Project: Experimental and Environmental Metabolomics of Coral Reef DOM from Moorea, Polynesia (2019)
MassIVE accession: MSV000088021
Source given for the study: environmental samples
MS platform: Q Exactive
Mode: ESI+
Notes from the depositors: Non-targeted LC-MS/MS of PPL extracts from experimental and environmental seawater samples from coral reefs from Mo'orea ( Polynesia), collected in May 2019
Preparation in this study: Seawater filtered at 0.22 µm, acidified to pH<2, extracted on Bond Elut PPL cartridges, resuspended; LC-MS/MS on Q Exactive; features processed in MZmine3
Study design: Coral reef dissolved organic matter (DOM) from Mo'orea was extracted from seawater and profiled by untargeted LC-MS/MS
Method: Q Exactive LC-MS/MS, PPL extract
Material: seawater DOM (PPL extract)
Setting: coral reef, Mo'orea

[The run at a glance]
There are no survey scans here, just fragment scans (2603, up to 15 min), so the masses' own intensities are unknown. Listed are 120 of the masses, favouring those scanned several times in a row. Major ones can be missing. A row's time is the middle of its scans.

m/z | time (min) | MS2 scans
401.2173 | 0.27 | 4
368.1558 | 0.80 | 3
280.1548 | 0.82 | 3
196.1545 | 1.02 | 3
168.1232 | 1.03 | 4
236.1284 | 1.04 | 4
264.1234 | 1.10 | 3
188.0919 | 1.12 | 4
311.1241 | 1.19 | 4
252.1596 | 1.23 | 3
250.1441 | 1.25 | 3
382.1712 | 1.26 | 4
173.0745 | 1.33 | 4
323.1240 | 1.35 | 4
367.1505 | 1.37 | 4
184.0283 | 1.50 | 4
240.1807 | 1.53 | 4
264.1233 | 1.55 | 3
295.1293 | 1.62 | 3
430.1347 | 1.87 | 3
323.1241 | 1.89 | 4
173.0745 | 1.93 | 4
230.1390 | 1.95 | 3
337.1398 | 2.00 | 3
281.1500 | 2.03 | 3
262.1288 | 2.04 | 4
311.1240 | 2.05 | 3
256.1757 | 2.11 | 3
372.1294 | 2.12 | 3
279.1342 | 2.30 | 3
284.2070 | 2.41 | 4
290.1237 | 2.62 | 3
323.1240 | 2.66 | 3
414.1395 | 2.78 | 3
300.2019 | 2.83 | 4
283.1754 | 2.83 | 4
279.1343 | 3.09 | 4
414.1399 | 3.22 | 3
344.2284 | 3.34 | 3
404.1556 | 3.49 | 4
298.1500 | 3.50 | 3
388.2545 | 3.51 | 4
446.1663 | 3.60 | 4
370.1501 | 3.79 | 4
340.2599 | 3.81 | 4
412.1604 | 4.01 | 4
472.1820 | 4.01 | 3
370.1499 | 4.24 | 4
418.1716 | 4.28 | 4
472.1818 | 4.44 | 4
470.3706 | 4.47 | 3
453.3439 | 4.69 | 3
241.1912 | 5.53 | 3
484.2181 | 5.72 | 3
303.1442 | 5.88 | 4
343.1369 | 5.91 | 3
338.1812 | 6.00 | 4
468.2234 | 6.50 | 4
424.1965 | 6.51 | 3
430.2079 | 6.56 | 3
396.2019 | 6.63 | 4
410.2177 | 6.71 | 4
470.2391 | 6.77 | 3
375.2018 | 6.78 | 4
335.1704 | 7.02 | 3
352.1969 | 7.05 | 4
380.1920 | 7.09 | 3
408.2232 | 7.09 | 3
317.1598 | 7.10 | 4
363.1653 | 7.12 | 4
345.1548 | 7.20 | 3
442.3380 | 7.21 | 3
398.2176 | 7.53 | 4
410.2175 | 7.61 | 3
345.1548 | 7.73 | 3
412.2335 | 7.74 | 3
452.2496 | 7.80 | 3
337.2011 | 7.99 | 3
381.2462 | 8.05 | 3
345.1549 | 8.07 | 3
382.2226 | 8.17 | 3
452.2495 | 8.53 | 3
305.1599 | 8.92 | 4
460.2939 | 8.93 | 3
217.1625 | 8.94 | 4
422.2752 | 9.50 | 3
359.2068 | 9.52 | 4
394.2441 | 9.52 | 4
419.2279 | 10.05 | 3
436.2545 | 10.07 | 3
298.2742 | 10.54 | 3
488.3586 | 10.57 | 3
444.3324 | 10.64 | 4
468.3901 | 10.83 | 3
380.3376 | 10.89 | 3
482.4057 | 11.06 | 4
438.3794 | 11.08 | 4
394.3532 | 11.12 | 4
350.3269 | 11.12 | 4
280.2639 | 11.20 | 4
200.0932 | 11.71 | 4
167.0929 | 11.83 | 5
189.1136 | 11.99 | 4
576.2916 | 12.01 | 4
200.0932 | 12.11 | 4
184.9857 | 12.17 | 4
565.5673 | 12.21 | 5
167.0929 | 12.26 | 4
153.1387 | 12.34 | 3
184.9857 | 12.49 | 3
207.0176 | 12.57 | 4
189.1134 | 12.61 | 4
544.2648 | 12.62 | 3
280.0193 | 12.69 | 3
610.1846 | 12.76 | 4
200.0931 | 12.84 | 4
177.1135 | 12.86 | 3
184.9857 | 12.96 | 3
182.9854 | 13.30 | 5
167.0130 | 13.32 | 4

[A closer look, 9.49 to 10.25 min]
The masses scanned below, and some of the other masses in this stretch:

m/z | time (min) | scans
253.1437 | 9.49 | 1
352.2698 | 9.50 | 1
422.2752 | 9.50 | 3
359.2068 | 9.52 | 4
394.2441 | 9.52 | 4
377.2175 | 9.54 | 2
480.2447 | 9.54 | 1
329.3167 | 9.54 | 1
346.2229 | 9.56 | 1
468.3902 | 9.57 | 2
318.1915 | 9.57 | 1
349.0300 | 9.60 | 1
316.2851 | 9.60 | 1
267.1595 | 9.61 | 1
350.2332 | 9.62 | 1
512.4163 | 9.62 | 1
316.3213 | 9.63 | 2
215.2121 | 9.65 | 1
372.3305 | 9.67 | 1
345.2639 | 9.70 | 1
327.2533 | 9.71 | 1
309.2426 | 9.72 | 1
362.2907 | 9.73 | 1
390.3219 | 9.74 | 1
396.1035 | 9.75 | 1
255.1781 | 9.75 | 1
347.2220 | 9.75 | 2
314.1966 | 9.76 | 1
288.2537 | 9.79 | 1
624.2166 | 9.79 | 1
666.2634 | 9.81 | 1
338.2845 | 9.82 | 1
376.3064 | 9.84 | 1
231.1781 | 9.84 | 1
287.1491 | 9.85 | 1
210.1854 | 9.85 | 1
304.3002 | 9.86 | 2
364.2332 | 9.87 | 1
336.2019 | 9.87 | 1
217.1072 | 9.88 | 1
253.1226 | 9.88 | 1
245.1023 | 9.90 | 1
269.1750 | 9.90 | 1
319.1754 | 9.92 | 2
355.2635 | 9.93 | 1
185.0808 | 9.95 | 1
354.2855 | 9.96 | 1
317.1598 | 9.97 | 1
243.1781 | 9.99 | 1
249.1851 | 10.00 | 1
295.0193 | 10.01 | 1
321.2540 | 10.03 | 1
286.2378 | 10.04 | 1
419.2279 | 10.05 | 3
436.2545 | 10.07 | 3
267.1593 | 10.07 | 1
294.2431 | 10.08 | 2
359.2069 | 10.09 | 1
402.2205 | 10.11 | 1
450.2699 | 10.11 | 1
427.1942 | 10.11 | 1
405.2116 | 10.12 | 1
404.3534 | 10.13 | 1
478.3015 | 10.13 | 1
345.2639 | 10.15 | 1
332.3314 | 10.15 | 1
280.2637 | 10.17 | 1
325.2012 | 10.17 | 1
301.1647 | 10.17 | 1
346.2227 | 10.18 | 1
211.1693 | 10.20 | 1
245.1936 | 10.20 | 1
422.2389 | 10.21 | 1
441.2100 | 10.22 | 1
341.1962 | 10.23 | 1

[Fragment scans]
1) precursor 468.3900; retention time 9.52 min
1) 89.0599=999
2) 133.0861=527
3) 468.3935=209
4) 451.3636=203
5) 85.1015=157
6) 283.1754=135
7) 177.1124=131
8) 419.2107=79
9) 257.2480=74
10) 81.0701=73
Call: [M+NH4]+ of C24H50O7; a weak lead is Hexaethylene glycol monododecyl ether, CCCCCCCCCCCCOCCOCCOCCOCCOCCOCCO or something close to it. Likely class: Organooxygen compounds. This scan alone may not settle the call.
Annotated peaks:
81.0701: C6H9+
85.1015: C6H13+
257.2480: C16H33O2+
283.1754: C12H27O7+
451.3636: C24H51O7+ (loss of NH3)
468.3935: C24H54NO7+ (precursor)

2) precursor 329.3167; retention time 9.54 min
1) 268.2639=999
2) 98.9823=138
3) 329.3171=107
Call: [M+H]+ of C19H40N2O2; a weak lead is N,N-dimethyl-3-(tetradecanoylamino)propan-1-amine oxide, CCCCCCCCCCCCCC(=O)NCCC[N+](C)(C)[O-] or something close to it. Likely class: Fatty Acyls.
Annotated peaks:
268.2639: C17H34NO+ (loss of C2H7NO)
329.3171: C19H41N2O2+ (precursor)

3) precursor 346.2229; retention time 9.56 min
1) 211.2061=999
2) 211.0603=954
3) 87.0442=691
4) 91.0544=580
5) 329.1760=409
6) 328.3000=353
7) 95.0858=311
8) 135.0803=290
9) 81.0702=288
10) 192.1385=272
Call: Tentative composition C17H32NO6+. This scan alone may not settle the call.
Annotated peaks:
81.0702: C6H9+
87.0442: C4H7O2+
91.0544: C7H7+
95.0858: C7H11+
135.0803: C9H11O+
211.2061: C14H27O+

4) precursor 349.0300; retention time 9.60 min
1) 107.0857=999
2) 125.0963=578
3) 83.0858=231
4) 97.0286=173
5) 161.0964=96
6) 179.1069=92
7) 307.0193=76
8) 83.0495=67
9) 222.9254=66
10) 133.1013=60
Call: Tentative formulas, best first: C14H14BrN4O2+, score 0.34. By mass alone: 133.1013 C10H13+, 125.0963 C8H13O+, 107.0857 C8H11+, 97.0286 C5H5O2+, 83.0858 C6H11+, 83.0495 C5H7O+.

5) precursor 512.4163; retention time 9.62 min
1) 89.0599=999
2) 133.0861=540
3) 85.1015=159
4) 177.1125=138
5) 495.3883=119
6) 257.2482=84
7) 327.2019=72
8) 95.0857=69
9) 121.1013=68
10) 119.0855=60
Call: [M+NH4]+ of C26H54O8; a weak lead is Dodecylheptaglycol, CCCCCCCCCCCCOCCOCCOCCOCCOCCOCCOCCO or something close to it. Likely class: Organooxygen compounds.
Annotated peaks:
85.1015: C6H13+
89.0599: C4H9O2+
95.0857: C7H11+
119.0855: C9H11+
121.1013: C9H13+
133.0861: C6H13O3+
177.1125: C8H17O4+
257.2482: C16H33O2+
327.2019: C14H31O8+

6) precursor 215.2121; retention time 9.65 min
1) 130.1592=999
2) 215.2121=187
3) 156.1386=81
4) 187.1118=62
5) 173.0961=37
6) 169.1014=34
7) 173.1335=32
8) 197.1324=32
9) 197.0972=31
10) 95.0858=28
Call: Ion C12H27N2O+, likely [M+H]+ of C12H26N2O; structure open.
Annotated peaks:
130.1592: C8H20N+ (loss of C4H7NO)
156.1386: C9H18NO+ (loss of C3H9N)
215.2121: C12H27N2O+ (precursor)

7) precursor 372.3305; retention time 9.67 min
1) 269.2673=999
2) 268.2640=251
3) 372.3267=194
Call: The ion is C21H43N2O3+. The selected precursor is its M+1 isotope peak.

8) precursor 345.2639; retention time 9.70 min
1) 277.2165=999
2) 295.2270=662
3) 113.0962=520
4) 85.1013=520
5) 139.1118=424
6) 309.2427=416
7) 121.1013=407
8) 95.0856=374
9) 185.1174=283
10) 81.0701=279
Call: A weak lead: FA 18:1;O3 methyl ester, C19H36O5, [M+H]+.
Annotated peaks:
81.0701: C6H9+
85.1013: C6H13+
95.0856: C7H11+
113.0962: C7H13O+
121.1013: C9H13+
139.1118: C9H15O+
185.1174: C10H17O3+
277.2165: C18H29O2+
295.2270: C18H31O3+
309.2427: C19H33O3+ (loss of 2 H2O)

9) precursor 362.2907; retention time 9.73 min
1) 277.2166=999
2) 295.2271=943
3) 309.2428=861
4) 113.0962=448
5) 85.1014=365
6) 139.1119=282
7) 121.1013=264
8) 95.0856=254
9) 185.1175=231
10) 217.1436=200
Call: Elutes with scan 8, and the two masses fit one molecule, C19H36O5, as [M+H]+ there and [M+NH4]+ here. A weak lead: FA 18:1;O3 methyl ester, C19H36O5, [M+NH4]+.
Annotated peaks:
85.1014: C6H13+
95.0856: C7H11+
113.0962: C7H13O+
121.1013: C9H13+
139.1119: C9H15O+
185.1175: C10H17O3+
217.1436: C11H21O4+
277.2166: C18H29O2+
295.2271: C18H31O3+
309.2428: C19H33O3+ (loss of 2 H2O + NH3)

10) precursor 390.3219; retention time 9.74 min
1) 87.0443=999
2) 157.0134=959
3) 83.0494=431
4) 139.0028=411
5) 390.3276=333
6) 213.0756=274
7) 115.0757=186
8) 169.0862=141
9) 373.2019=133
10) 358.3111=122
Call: Tentative composition C21H44NO5+. This scan alone may not settle the call.

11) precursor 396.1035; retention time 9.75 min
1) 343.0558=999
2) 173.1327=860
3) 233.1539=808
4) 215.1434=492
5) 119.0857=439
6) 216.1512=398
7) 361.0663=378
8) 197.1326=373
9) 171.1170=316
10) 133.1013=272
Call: Tentative formulas, best first: C19H23ClNO4S+, score 0.20. Precursor loses H2O + NH3 to 361.0663. By mass alone: 173.1327 C13H17+, 171.1170 C13H15+, 133.1013 C10H13+, 119.0857 C9H11+.

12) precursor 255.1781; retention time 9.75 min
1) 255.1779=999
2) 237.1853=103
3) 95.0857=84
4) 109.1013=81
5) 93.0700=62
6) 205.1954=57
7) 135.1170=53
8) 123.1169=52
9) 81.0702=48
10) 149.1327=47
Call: Tentative composition C15H27OS+. This scan alone may not settle the call.
Annotated peaks:
81.0702: C6H9+
93.0700: C7H9+
95.0857: C7H11+
109.1013: C8H13+
123.1169: C9H15+
135.1170: C10H15+
149.1327: C11H17+
205.1954: C15H25+ (loss of H2OS)
255.1779: C15H27OS+ (precursor)

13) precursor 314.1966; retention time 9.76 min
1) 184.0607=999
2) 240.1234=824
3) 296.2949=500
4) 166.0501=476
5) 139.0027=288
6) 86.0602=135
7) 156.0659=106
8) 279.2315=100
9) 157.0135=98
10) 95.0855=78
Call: The ion is C16H28NO5+.
Annotated peaks:
86.0602: C4H8NO+
95.0855: C7H11+
156.0659: C7H10NO3+
157.0135: C6H5O5+
166.0501: C8H8NO3+
184.0607: C8H10NO4+
240.1234: C12H18NO4+ (loss of C4H10O)

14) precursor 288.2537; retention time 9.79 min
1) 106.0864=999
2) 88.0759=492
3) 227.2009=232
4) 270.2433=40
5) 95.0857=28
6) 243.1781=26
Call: Level 2: Lauryl diethanolamide | C16H33NO3 | [M+H]+ | CCCCCCCCCCCC(=O)N(CCO)CCO Chain isomers are possible. Belongs to Lipids and lipid-like molecules / Fatty Acyls.
Annotated peaks:
88.0759: C4H10NO+
95.0857: C7H11+
106.0864: C4H12NO2+
227.2009: C14H27O2+ (loss of C2H7NO)
270.2433: C16H32NO2+ (loss of H2O)

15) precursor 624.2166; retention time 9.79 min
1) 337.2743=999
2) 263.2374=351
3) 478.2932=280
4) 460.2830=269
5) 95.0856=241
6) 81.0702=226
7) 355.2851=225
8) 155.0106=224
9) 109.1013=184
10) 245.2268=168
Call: By mass alone: 109.1013 C8H13+, 95.0856 C7H11+, 81.0702 C6H9+.

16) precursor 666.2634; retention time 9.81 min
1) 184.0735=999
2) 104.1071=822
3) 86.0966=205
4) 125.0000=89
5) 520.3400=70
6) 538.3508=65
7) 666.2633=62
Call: By mass alone: 104.1071 C5H14NO+, 86.0966 C5H12N+. Possible markers: 104.1071 (choline).

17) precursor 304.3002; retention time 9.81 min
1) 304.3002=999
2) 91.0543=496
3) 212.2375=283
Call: [M]+ of C21H38N: Benzododecinium, CCCCCCCCCCCC[N+](C)(C)Cc1ccccc1, or an isomer much like it. Likely class: Benzene and substituted derivatives.
Annotated peaks:
91.0543: C7H7+
212.2375: C14H30N+ (loss of C7H8)
304.3002: C21H38N+ (precursor)

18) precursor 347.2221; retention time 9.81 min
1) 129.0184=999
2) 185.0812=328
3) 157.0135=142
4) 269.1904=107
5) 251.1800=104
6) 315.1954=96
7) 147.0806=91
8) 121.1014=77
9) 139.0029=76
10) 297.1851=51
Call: Ion C21H31O4+, likely [M+H]+ of C21H30O4; structure open.
Annotated peaks:
121.1014: C9H13+
129.0184: C5H5O4+
147.0806: C10H11O+
185.0812: C9H13O4+
251.1800: C19H23+
269.1904: C19H25O+ (loss of C2H6O3)
297.1851: C20H25O2+
315.1954: C20H27O3+ (loss of CH4O)

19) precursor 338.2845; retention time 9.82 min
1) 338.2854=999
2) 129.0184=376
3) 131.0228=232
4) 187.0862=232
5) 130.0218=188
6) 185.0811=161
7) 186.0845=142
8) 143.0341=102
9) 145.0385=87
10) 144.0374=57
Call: By mass alone: 129.0184 C5H5O4+.

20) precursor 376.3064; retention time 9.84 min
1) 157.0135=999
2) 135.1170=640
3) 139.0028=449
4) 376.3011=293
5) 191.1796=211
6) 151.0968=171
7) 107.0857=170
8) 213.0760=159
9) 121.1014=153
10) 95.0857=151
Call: Ion C20H42NO5+, likely [M+NH4]+ of C20H38O5; structure open.

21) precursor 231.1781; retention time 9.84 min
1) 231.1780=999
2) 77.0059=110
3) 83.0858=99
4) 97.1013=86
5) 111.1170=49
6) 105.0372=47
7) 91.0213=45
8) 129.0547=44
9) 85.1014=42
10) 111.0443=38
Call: Ion C13H27OS+, likely [M+H]+ of C13H26OS; structure open.
Annotated peaks:
77.0059: C2H5OS+
83.0858: C6H11+
85.1014: C6H13+
91.0213: C3H7OS+
97.1013: C7H13+
105.0372: C4H9OS+
111.1170: C8H15+
231.1780: C13H27OS+ (precursor)

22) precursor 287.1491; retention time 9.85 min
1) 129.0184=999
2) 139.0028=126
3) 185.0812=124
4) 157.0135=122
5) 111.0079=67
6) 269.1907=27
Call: Ion C14H23O6+, likely [M+H]+ of C14H22O6; structure open.
Annotated peaks:
111.0079: C5H3O3+
129.0184: C5H5O4+
157.0135: C6H5O5+
185.0812: C9H13O4+

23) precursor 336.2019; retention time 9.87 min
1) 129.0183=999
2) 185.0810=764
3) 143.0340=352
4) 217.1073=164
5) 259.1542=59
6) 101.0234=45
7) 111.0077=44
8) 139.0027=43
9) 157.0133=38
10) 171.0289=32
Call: Ion C15H30NO7+, likely [M+NH4]+ of C15H26O7; structure open. Likely class: Carboxylic acids and derivatives.
Annotated peaks:
101.0234: C4H5O3+
111.0077: C5H3O3+
129.0183: C5H5O4+
143.0340: C6H7O4+
217.1073: C10H17O5+
259.1542: C13H23O5+ (loss of C2H7NO2)
Ranked candidates for C15H26O7 [M+NH4]+:
CCCCOC(=O)CC(O)(CC(=O)OCCCC)C(=O)OC (in silico): 0.08
CCCCOC(=O)CC(O)(CC(=O)OC)C(=O)OCCCC (in silico): 0.04
none of these: 0.88

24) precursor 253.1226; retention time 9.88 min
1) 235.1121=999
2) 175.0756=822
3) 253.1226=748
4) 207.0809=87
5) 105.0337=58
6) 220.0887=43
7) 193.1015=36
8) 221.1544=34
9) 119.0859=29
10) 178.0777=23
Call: Ion C17H17O2+, likely [M+H]+ of C17H16O2; structure open.
Annotated peaks:
105.0337: C7H5O+
175.0756: C11H11O2+ (loss of C6H6)
207.0809: C15H11O+ (loss of C2H6O)
235.1121: C17H15O+ (loss of H2O)
253.1226: C17H17O2+ (precursor)

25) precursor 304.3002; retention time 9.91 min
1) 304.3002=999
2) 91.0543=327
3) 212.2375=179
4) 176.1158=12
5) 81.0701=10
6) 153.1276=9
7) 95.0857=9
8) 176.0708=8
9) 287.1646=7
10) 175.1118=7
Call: [M]+ of C21H38N: Benzododecinium, CCCCCCCCCCCC[N+](C)(C)Cc1ccccc1, or an isomer much like it. Likely class: Benzene and substituted derivatives.
Annotated peaks:
91.0543: C7H7+
212.2375: C14H30N+ (loss of C7H8)
304.3002: C21H38N+ (precursor)

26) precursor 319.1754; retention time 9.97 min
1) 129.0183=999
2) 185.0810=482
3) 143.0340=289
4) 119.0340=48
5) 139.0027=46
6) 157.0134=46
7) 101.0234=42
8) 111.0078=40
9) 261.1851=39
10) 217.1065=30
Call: Comes out with scan 23, and together they fit one molecule, C15H26O7, as [M+NH4]+ there and [M+H]+ here. So this ion is probably C15H27O7+.
Annotated peaks:
101.0234: C4H5O3+
111.0078: C5H3O3+
119.0340: C4H7O4+
129.0183: C5H5O4+
143.0340: C6H7O4+
157.0134: C6H5O5+
185.0810: C9H13O4+
Ranked candidates for C15H26O7 [M+H]+:
CCCCOC(=O)CC(O)(CC(=O)OCCCC)C(=O)OC (in silico): 0.12
CCCCOC(=O)CC(O)(CC(=O)OC)C(=O)OCCCC (in silico): 0.07
CCCCOC(CC(=O)OC)(CC(=O)OCCC)C(=O)OC: 0.03
none of these: 0.78

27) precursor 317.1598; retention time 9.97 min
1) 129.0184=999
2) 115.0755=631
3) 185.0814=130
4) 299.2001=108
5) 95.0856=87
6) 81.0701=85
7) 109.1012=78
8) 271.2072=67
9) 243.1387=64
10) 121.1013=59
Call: Tentative composition C15H25O7+.
Annotated peaks:
81.0701: C6H9+
95.0856: C7H11+
109.1012: C8H13+
115.0755: C6H11O2+
121.1013: C9H13+
129.0184: C5H5O4+
185.0814: C9H13O4+

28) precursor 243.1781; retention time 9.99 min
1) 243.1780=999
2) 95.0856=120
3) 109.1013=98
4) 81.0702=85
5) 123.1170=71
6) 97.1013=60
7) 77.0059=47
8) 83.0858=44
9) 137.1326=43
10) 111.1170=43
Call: The ion is C14H27OS+.
Annotated peaks:
77.0059: C2H5OS+
81.0702: C6H9+
83.0858: C6H11+
95.0856: C7H11+
97.1013: C7H13+
109.1013: C8H13+
111.1170: C8H15+
123.1170: C9H15+
137.1326: C10H17+
243.1780: C14H27OS+ (precursor)

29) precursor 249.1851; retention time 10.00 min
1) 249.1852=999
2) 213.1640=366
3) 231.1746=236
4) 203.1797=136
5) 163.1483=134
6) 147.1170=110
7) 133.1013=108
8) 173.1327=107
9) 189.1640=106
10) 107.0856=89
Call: The ion is C16H25O2+.
Annotated peaks:
107.0856: C8H11+
133.1013: C10H13+
147.1170: C11H15+
163.1483: C12H19+ (loss of C4H6O2)
173.1327: C13H17+ (loss of C3H8O2)
189.1640: C14H21+ (loss of C2H4O2)
203.1797: C15H23+ (loss of CH2O2)
213.1640: C16H21+ (loss of 2 H2O)
231.1746: C16H23O+ (loss of H2O)
249.1852: C16H25O2+ (precursor)

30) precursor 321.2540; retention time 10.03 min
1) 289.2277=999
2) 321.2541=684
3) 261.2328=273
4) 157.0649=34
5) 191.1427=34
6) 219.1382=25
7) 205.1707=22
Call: Ion C19H33N2O2+, likely [M+H]+ of C19H32N2O2; structure open.
Annotated peaks:
261.2328: C17H29N2+ (loss of C2H4O2)
289.2277: C18H29N2O+ (loss of CH4O)
321.2541: C19H33N2O2+ (precursor)

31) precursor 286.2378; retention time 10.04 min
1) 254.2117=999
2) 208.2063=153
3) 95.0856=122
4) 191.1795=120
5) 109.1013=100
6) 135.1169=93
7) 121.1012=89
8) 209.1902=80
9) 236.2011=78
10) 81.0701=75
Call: The ion is C16H32NO3+.
Annotated peaks:
81.0701: C6H9+
95.0856: C7H11+
109.1013: C8H13+
121.1012: C9H13+
135.1169: C10H15+
191.1795: C14H23+
208.2063: C14H26N+ (loss of C2H6O3)
209.1902: C14H25O+ (loss of C2H7NO2)
236.2011: C15H26NO+
254.2117: C15H28NO2+ (loss of CH4O)

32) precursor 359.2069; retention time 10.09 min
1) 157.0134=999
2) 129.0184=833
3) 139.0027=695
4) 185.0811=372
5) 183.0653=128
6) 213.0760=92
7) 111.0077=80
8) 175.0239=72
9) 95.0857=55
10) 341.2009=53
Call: The ion is C18H31O7+. Likely class: Carboxylic acids and derivatives.
Annotated peaks:
95.0857: C7H11+
111.0077: C5H3O3+
129.0184: C5H5O4+
157.0134: C6H5O5+
175.0239: C6H7O6+
183.0653: C9H11O4+
185.0811: C9H13O4+
213.0760: C10H13O5+

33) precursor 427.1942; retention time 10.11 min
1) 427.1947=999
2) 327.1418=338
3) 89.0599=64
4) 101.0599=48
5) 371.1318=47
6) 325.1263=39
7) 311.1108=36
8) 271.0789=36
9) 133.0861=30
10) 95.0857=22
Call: Tentative composition C19H32NaO9+.
Annotated peaks:
89.0599: C4H9O2+
95.0857: C7H11+
101.0599: C5H9O2+
133.0861: C6H13O3+
271.0789: C10H16NaO7+
311.1108: C13H20NaO7+
325.1263: C14H22NaO7+
327.1418: C14H24NaO7+
371.1318: C15H24NaO9+ (loss of C4H8)
427.1947: C19H32NaO9+ (precursor)

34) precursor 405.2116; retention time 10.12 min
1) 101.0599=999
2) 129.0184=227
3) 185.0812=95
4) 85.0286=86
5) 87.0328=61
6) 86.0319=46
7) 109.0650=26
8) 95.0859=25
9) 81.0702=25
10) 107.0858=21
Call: Tentative composition C19H33O9+. Likely class: Carboxylic acids and derivatives.
Annotated peaks:
85.0286: C4H5O2+
101.0599: C5H9O2+
129.0184: C5H5O4+
185.0812: C9H13O4+

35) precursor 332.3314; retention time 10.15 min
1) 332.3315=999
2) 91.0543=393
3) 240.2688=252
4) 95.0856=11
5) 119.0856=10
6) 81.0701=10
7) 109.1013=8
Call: The ion is C23H42N+. Likely class: Benzene and substituted derivatives.
Annotated peaks:
91.0543: C7H7+
240.2688: C16H34N+ (loss of C7H8)
332.3315: C23H42N+ (precursor)

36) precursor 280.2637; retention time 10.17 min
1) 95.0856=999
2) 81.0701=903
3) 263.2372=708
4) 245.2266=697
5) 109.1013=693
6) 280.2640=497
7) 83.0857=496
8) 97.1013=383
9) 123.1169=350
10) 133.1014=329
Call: The ion is C18H34NO+. Likely class: Fatty Acyls.
Annotated peaks:
81.0701: C6H9+
83.0857: C6H11+
95.0856: C7H11+
97.1013: C7H13+
109.1013: C8H13+
123.1169: C9H15+
133.1014: C10H13+
245.2266: C18H29+ (loss of H2O + NH3)
263.2372: C18H31O+ (loss of NH3)
280.2640: C18H34NO+ (precursor)

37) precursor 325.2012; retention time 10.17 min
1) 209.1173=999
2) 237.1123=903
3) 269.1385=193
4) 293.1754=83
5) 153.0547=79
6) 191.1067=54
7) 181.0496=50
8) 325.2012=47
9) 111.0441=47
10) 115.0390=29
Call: Tentative composition C18H29O5+.
Annotated peaks:
111.0441: C6H7O2+
153.0547: C8H9O3+
181.0496: C9H9O4+
191.1067: C12H15O2+
209.1173: C12H17O3+
237.1123: C13H17O4+ (loss of C5H12O)
269.1385: C14H21O5+ (loss of C4H8)
293.1754: C17H25O4+ (loss of CH4O)
325.2012: C18H29O5+ (precursor)

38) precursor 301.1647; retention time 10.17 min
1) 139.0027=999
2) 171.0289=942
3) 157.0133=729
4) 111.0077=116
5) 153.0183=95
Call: Ion C15H25O6+, likely [M+H]+ of C15H24O6; structure open.
Annotated peaks:
111.0077: C5H3O3+
153.0183: C7H5O4+
157.0133: C6H5O5+
171.0289: C7H7O5+
Ranked candidates for C15H24O6 [M+H]+:
CCCCOC(=O)C=C(CC(=O)OCCCC)C(=O)OC (in silico): 0.10
CCCCOC(=O)CC(=CC(=O)OC)C(=O)OCCCC (in silico): 0.06
none of these: 0.84

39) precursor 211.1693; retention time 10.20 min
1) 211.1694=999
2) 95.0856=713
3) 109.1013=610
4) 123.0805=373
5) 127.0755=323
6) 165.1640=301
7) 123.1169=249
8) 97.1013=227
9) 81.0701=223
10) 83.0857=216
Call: Ion C13H23O2+, likely [M+H]+ of C13H22O2; structure open.
Annotated peaks:
81.0701: C6H9+
83.0857: C6H11+
95.0856: C7H11+
97.1013: C7H13+
109.1013: C8H13+
123.0805: C8H11O+ (loss of C5H12O)
123.1169: C9H15+ (loss of C4H8O2)
127.0755: C7H11O2+ (loss of C6H12)
165.1640: C12H21+ (loss of CH2O2)
211.1694: C13H23O2+ (precursor)

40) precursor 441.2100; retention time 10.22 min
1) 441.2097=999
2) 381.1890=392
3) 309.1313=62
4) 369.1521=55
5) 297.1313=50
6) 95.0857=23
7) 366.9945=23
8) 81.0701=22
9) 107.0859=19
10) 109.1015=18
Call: Ion C20H34NaO9+, likely [M+Na]+ of C20H34O9; structure open.
Annotated peaks:
81.0701: C6H9+
95.0857: C7H11+
107.0859: C8H11+
109.1015: C8H13+
297.1313: C13H22NaO6+
309.1313: C14H22NaO6+
369.1521: C16H26NaO8+ (loss of C4H8O)
381.1890: C18H30NaO7+ (loss of C2H4O2)
441.2097: C20H34NaO9+ (precursor)

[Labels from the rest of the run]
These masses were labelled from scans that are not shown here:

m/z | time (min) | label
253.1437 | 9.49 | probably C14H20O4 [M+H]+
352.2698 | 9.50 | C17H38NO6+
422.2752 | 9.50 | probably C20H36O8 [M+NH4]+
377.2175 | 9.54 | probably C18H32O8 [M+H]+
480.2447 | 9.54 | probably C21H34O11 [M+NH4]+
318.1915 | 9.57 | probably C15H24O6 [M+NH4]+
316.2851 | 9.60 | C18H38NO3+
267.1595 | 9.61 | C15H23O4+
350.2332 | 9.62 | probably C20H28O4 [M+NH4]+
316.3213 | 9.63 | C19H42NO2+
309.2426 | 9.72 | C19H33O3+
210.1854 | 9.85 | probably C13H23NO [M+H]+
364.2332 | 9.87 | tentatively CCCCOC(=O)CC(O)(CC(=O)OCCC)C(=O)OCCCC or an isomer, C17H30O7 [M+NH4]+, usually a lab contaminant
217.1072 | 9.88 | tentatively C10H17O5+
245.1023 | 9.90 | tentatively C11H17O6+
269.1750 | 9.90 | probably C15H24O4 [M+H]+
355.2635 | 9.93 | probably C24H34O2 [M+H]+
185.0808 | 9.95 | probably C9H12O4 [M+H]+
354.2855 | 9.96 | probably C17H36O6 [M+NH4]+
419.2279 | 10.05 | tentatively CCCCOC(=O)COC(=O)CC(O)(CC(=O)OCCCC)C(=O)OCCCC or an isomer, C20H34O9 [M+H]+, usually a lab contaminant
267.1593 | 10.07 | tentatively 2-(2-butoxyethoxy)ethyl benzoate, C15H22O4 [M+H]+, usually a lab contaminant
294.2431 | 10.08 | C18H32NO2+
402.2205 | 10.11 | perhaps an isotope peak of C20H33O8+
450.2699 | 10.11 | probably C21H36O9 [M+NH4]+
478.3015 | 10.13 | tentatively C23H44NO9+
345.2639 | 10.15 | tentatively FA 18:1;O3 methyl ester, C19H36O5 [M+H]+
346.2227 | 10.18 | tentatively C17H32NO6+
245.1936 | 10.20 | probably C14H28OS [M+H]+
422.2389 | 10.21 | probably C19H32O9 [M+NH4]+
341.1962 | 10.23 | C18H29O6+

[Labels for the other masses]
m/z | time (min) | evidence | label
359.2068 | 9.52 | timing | probably [M+H-H2O]+ of the molecule that gives 377.2175 (C18H32O8)
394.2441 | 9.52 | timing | probably [M+NH4]+ of the molecule that gives 377.2175 (C18H32O8)
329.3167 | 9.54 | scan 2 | tentatively N,N-dimethyl-3-(tetradecanoylamino)propan-1-amine oxide or an isomer, C19H40N2O2 [M+H]+, usually a lab contaminant
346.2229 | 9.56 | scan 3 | tentatively C17H32NO6+
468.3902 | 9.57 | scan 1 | tentatively Hexaethylene glycol monododecyl ether or an isomer, C24H50O7 [M+NH4]+, usually a lab contaminant
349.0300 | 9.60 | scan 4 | no label
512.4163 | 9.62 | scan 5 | tentatively Dodecylheptaglycol or an isomer, C26H54O8 [M+NH4]+, usually a lab contaminant
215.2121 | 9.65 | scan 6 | probably C12H26N2O [M+H]+
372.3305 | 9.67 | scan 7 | perhaps an isotope peak of C21H43N2O3+
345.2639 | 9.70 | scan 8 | tentatively FA 18:1;O3 methyl ester, C19H36O5 [M+H]+
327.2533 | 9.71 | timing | probably [M+H-H2O]+ of the molecule that gives 345.2639 (tentatively FA 18:1;O3 methyl ester)
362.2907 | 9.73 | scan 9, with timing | probably [M+NH4]+ of the molecule that gives 345.2639 (tentatively FA 18:1;O3 methyl ester)
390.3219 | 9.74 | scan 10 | tentatively C21H44NO5+
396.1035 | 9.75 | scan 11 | no label
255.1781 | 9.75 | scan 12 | tentatively C15H27OS+
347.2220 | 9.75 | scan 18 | probably C21H30O4 [M+H]+
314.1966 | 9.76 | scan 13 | C16H28NO5+
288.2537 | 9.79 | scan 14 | putatively Lauryl diethanolamide or an isomer, C16H33NO3 [M+H]+, usually a lab contaminant
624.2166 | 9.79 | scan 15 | no label
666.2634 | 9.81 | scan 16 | no label
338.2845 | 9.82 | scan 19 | no label
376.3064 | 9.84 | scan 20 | probably C20H38O5 [M+NH4]+
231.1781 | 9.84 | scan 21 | probably C13H26OS [M+H]+
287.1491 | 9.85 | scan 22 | probably C14H22O6 [M+H]+
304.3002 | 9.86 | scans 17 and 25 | Benzododecinium or an isomer, C21H38N [M]+, usually a lab contaminant
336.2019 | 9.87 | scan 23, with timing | probably [M+NH4]+ of the molecule that gives 319.1754 (C15H26O7)
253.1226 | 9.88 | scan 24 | probably C17H16O2 [M+H]+
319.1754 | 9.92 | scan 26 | probably C15H26O7 [M+H]+
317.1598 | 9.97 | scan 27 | tentatively C15H25O7+
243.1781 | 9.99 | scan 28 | C14H27OS+
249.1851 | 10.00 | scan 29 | C16H25O2+
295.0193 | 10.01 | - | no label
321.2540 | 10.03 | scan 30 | probably C19H32N2O2 [M+H]+
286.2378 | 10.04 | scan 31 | C16H32NO3+
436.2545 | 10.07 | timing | probably [M+NH4]+ of the molecule that gives 419.2279 (C20H34O9), usually a lab contaminant
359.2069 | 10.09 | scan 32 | C18H31O7+
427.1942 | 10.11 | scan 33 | tentatively C19H32NaO9+
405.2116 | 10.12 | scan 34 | tentatively C19H33O9+
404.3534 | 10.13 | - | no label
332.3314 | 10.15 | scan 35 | C23H42N+
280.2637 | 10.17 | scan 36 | C18H34NO+
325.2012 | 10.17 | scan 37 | tentatively C18H29O5+
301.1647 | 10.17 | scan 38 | probably C15H24O6 [M+H]+
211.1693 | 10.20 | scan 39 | probably C13H22O2 [M+H]+
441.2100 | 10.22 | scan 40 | probably C20H34O9 [M+Na]+

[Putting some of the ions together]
- At 9.54 min, 3 masses probably come from one molecule, C18H32O8: 377.2175 [M+H]+, 394.2441 [M+NH4]+ and 359.2068 [M+H-H2O]+.
- At 9.70 min, 3 masses probably come from one molecule, tentatively FA 18:1;O3 methyl ester (C19H36O5): 345.2639 [M+H]+, 362.2907 [M+NH4]+ and 327.2533 [M+H-H2O]+.
- At 9.92 min, 2 masses probably come from one molecule, C15H26O7: 319.1754 [M+H]+ and 336.2019 [M+NH4]+.
- At 10.05 min, 2 masses probably come from one molecule, tentatively CCCCOC(=O)COC(=O)CC(O)(CC(=O)OCCCC)C(=O)OCCCC or an isomer (C20H34O9), usually a lab contaminant: 419.2279 [M+H]+ and 436.2545 [M+NH4]+.